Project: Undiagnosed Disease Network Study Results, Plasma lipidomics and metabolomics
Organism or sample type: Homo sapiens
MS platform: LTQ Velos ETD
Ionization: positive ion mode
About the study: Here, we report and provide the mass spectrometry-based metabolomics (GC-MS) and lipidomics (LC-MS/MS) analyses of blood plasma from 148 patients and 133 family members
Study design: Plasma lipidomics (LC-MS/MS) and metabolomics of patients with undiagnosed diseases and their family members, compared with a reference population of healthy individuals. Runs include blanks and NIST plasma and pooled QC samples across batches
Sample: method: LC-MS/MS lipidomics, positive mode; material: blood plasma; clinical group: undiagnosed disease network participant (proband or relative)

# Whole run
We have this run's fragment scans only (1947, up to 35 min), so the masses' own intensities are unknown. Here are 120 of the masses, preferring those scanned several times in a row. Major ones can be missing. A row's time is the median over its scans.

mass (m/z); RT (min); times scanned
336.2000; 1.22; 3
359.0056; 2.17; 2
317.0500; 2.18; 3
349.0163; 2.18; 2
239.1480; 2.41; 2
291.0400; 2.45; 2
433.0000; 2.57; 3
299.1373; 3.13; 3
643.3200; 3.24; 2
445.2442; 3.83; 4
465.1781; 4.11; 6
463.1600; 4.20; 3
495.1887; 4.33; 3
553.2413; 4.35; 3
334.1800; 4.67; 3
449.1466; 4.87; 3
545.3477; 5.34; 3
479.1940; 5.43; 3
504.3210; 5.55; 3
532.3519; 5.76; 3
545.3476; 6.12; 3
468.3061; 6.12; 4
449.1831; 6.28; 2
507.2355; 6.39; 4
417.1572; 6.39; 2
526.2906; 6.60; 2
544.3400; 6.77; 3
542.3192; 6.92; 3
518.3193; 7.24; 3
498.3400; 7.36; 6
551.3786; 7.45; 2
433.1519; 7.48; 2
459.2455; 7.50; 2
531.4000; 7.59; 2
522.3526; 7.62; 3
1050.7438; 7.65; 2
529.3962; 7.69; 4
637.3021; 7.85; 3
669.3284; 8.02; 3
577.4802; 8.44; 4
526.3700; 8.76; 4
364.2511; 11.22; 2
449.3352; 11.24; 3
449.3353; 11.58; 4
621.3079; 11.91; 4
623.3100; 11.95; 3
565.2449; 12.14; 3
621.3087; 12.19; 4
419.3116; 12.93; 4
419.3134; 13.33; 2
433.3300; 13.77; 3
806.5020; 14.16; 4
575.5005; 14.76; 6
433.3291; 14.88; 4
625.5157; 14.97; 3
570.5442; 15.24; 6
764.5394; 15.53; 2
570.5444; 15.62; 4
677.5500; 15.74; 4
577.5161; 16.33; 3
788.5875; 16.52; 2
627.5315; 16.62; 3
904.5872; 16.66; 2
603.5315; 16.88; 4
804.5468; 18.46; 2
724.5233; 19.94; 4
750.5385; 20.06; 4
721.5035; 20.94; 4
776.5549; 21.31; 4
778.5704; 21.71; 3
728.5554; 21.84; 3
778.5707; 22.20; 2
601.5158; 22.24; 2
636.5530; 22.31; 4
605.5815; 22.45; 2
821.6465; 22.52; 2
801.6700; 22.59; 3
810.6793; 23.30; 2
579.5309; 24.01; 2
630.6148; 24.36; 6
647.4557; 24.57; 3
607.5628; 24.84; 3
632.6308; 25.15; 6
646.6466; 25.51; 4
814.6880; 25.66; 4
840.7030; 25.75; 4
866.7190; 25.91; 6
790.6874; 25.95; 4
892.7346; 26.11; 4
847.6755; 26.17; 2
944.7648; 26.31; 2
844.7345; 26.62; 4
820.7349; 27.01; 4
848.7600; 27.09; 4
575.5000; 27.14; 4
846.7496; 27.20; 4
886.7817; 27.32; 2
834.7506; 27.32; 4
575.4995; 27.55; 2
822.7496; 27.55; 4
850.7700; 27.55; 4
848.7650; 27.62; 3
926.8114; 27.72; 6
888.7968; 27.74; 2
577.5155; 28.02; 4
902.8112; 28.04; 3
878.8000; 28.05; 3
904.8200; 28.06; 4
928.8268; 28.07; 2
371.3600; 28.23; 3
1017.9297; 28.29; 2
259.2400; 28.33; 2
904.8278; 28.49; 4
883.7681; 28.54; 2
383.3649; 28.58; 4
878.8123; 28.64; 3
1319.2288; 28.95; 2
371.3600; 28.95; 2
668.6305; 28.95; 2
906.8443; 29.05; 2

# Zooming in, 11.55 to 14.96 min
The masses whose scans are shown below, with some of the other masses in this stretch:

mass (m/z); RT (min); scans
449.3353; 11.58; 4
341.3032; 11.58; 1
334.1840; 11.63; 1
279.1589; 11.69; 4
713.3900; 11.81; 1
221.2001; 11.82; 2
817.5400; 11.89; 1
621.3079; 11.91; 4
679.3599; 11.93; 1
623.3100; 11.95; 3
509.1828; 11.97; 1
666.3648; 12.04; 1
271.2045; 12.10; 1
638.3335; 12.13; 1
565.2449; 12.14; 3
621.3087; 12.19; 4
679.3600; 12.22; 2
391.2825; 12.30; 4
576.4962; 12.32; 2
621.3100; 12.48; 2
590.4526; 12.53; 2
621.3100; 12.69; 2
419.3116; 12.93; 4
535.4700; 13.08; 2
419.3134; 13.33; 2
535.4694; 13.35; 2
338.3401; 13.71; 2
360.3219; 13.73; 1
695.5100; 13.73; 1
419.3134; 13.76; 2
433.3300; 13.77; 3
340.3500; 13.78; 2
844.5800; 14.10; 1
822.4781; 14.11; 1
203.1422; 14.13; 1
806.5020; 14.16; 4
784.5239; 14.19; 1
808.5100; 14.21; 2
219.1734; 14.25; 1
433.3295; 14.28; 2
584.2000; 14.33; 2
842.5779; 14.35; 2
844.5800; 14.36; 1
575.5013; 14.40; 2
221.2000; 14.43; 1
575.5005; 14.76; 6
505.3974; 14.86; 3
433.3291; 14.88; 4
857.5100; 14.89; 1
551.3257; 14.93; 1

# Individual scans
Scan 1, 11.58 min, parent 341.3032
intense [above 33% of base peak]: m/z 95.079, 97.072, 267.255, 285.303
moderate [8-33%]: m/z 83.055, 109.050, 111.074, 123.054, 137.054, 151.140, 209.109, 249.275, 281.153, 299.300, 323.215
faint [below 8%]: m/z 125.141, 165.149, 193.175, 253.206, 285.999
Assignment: Ion formula probably C21H41O3+. This scan alone may not settle the call. Much of the strong signal is not assigned to this ion.

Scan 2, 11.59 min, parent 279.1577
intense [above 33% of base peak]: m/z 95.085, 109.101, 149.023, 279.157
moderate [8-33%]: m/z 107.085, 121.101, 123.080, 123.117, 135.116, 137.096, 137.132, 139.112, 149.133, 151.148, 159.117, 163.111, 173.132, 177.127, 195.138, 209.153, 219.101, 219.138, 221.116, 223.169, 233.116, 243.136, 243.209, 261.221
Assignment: C16H23O4+; most likely C16H22O4 as [M+H]+. No structure assigned. (p = 0.93).
Peaks: 95.085 C7H11+ (C9H12O4 lost) | 107.085 C8H11+ (C8H12O4 lost) | 109.101 C8H13+ (C8H10O4 lost) | 121.101 C9H13+ (C7H10O4 lost) | 123.080 C8H11O+ (C8H12O3 lost) | 123.117 C9H15+ (C7H8O4 lost) | 135.116 C10H15+ (C6H8O4 lost) | 137.096 C9H13O+ (C7H10O3 lost) | 137.132 C10H17+ (C6H6O4 lost) | 139.112 C9H15O+ (C7H8O3 lost) | 149.023 C8H5O3+ (C8H18O lost) | 149.133 C11H17+ (C5H6O4 lost) | 151.148 C11H19+ (C5H4O4 lost) | 159.117 C12H15+ (C4H8O4 lost) | 163.111 C11H15O+ (C5H8O3 lost) | 173.132 C13H17+ (C3H6O4 lost) | 177.127 C12H17O+ (C4H6O3 lost) | 195.138 C12H19O2+ (C4H4O2 lost) | 209.153 C13H21O2+ (C3H2O2 lost) | 219.101 C13H15O3+ (C3H8O lost) | 221.116 C13H17O3+ (C3H6O lost) | 223.169 C14H23O2+ (C2O2 lost) | 233.116 C14H17O3+ (C2H6O lost) | 279.157 C16H23O4+ (precursor)
Structure candidates for C16H22O4 [M+H]+, most likely first: 0.20 Dibutyl phthalate, CCCCOC(=O)c1ccccc1C(=O)OCCCC | 0.11 Diisobutyl phthalate, CC(C)COC(=O)c1ccccc1C(=O)OCC(C)C | 0.06 MEHP, CCCCC(CC)COC(=O)c1ccccc1C(=O)O | 0.04 Octyl hydrogen phthalate, CCCCCCCCOC(=O)c1ccccc1C(=O)O | 0.59 not listed

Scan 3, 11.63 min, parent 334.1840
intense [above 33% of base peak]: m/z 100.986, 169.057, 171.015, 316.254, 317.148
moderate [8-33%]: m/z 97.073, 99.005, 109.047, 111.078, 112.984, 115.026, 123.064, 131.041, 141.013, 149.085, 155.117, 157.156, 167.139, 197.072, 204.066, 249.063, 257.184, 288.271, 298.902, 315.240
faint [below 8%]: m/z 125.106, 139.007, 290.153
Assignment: Ion formula probably C15H28NO7+. This scan alone may not settle the call.

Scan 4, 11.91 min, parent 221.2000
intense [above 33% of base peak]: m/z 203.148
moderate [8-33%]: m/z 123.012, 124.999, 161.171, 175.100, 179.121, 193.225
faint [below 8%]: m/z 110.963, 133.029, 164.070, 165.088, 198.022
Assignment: Ion formula probably C14H25N2+. This scan alone may not settle the call. Much of the strong signal is not assigned to this ion.

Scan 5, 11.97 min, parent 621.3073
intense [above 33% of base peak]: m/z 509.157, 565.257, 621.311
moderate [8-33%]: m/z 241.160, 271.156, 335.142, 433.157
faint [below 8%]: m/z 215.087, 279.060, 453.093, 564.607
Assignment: Composition C33H51O7P2+; not identified further. This scan alone may not settle the call. Much of the strong signal is not assigned to this ion.

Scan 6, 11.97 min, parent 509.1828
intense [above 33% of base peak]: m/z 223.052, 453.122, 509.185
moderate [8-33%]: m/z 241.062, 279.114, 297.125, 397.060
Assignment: Likely metal adduct ion. (p = 0.66)

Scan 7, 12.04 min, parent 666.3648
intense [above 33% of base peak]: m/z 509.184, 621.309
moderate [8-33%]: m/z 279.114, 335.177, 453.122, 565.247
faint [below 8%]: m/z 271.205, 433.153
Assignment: Losses from the precursor: C2H7N to 621.309. Ranked ion formulas (unconfirmed): C35H58NO7P2+, score 0.43.

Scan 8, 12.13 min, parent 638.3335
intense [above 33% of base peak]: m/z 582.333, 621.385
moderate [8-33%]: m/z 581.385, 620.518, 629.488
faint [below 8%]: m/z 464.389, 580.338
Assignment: Composition C33H54NO7P2+; not identified further. Another ion of the same compound would help confirm this. Much of the strong signal is not assigned to this ion.

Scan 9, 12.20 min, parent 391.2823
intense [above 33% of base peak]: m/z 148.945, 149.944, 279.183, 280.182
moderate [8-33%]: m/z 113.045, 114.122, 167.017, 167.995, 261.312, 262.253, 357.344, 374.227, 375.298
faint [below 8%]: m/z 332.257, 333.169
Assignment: Ion formula probably C24H39O4+. This scan alone may not settle the call. Much of the strong signal is not assigned to this ion.

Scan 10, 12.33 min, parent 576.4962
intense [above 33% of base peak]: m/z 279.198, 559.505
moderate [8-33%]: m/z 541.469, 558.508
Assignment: Ion formula probably C36H66NO4+. This scan alone may not settle the call. Much of the strong signal is not assigned to this ion.

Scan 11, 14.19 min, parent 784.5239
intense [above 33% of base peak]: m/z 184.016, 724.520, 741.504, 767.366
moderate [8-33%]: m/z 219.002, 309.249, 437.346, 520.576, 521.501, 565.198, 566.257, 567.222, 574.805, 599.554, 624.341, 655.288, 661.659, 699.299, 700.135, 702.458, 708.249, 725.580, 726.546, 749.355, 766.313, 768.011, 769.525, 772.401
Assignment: Ion formula probably C48H70N3O6+. Another ion of the same compound would help confirm this. Much of the strong signal is not assigned to this ion.

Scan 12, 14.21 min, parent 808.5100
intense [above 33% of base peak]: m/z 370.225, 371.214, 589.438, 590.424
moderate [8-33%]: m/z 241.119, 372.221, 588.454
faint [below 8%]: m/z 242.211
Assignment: Ion formula probably C48H69N3NaO6+. What was isolated is the M+2 isotope of that ion. (p = 0.60)

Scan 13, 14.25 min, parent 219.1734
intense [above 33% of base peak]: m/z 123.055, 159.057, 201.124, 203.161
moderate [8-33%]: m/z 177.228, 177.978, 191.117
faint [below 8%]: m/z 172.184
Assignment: Ion formula probably C15H23O+. This scan alone may not settle the call. Much of the strong signal is not assigned to this ion.

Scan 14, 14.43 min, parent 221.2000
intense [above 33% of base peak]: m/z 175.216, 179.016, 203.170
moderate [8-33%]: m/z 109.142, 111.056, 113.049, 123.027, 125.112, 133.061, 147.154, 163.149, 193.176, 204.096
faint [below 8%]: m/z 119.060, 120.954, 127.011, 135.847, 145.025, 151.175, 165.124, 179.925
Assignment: Unassigned.

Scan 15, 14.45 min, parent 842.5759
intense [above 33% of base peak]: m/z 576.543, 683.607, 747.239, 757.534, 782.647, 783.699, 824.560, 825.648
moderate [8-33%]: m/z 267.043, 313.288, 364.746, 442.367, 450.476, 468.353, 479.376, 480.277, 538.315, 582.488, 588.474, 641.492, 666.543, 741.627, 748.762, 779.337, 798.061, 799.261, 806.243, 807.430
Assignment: Ion formula probably C50H76N5O6+. Another ion of the same compound would help confirm this.

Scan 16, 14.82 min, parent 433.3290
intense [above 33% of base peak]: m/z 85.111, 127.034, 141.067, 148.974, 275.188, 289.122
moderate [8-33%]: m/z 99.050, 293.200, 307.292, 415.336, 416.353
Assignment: Ion formula probably C27H45O4+. This scan alone may not settle the call. Much of the strong signal is not assigned to this ion.

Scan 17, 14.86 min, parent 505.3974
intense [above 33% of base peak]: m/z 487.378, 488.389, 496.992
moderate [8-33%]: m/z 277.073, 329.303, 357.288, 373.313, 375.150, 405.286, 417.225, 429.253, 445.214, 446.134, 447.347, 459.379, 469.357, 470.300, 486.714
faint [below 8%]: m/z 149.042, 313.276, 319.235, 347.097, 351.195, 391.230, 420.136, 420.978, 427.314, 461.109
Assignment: Ion formula probably C30H53N2O4+. This scan alone may not settle the call. Much of the strong signal is not assigned to this ion.

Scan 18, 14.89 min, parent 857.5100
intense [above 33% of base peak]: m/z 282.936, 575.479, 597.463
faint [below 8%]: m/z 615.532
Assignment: Ion formula probably C43H79NaO13P+. (p = 0.87) Likely class: Glycerophospholipids. This scan alone may not settle the call.

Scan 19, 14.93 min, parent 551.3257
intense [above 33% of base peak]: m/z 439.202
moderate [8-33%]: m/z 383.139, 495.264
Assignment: [M+H]+ of C34H47O4P; best candidate, uncertain: bis(2,4-ditert-butylphenyl) phenyl phosphate, CC(C)(C)c1ccc(OP(=O)(Oc2ccccc2)Oc2ccc(C(C)(C)C)cc2C(C)(C)C)c(C(C)(C)C)c1. (p = 0.55).
Peaks: 383.139 C22H24O4P+ (C12H24 lost) | 439.202 C26H32O4P+ (C8H16 lost) | 495.264 C30H40O4P+ (C4H8 lost)
Structure candidates for C34H47O4P [M+H]+, most likely first: 0.55 bis(2,4-ditert-butylphenyl) phenyl phosphate, CC(C)(C)c1ccc(OP(=O)(Oc2ccccc2)Oc2ccc(C(C)(C)C)cc2C(C)(C)C)c(C(C)(C)C)c1 | 0.45 not listed

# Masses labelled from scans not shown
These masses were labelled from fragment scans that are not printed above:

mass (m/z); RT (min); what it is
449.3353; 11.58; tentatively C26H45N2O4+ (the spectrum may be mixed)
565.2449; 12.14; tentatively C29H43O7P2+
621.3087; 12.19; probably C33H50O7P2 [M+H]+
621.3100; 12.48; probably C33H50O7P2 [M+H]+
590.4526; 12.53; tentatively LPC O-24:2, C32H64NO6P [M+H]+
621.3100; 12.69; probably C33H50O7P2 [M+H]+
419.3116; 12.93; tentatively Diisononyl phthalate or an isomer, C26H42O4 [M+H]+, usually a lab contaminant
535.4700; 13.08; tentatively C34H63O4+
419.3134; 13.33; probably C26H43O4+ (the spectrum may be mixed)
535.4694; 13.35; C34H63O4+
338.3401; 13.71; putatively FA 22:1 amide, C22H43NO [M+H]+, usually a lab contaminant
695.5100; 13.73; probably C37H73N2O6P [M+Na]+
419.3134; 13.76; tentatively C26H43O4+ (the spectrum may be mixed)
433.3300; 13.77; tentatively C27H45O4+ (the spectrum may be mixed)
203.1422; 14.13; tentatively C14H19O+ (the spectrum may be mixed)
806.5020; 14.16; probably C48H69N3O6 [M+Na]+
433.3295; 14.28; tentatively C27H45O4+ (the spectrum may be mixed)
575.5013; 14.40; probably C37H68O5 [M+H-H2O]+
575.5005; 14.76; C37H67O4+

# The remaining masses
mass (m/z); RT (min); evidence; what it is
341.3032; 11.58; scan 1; tentatively C21H41O3+ (the spectrum may be mixed)
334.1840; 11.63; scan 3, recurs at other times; tentatively C15H28NO7+ (perhaps background, or a peak's tail)
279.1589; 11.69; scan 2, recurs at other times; probably C16H22O4 [M+H]+ (perhaps background, or a peak's tail)
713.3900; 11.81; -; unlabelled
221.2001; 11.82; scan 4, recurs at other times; tentatively C14H25N2+ (the spectrum may be mixed) (perhaps background, or a peak's tail)
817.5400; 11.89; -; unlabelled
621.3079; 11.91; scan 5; probably C33H51O7P2+ (the spectrum may be mixed)
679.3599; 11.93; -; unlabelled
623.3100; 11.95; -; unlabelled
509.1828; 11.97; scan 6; probably a metal adduct ion
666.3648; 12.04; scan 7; unlabelled
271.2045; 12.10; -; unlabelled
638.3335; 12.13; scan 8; probably C33H54NO7P2+ (the spectrum may be mixed)
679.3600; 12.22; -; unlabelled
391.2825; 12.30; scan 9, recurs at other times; tentatively C24H39O4+ (the spectrum may be mixed) (perhaps background, or a peak's tail)
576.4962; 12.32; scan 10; tentatively C36H66NO4+ (the spectrum may be mixed)
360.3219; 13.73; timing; probably [M+Na]+ of the molecule that gives 338.3401 (putatively FA 22:1 amide), usually a lab contaminant
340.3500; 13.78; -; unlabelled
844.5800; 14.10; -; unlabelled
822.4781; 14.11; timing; probably [M+K]+ of the molecule that gives 806.5020 (C48H69N3O6)
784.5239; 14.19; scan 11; tentatively C48H70N3O6+ (the spectrum may be mixed)
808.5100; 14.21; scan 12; perhaps an isotope peak of C48H69N3NaO6+
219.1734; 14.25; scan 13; tentatively C15H23O+ (the spectrum may be mixed)
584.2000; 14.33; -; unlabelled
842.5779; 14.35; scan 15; tentatively C50H76N5O6+
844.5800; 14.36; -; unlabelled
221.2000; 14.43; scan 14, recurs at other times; unlabelled (perhaps background, or a peak's tail)
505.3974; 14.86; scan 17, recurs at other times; tentatively C30H53N2O4+ (the spectrum may be mixed) (perhaps background, or a peak's tail)
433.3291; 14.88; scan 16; tentatively C27H45O4+ (the spectrum may be mixed)
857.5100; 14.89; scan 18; tentatively C43H79NaO13P+
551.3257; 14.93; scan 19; tentatively bis(2,4-ditert-butylphenyl) phenyl phosphate, C34H47O4P [M+H]+, usually a lab contaminant

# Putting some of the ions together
- At 13.71 min, 2 masses probably come from one molecule, putatively FA 22:1 amide (C22H43NO), usually a lab contaminant: 338.3401 [M+H]+ and 360.3219 [M+Na]+.
- At 14.16 min, 2 masses probably come from one molecule, C48H69N3O6: 806.5020 [M+Na]+ and 822.4781 [M+K]+.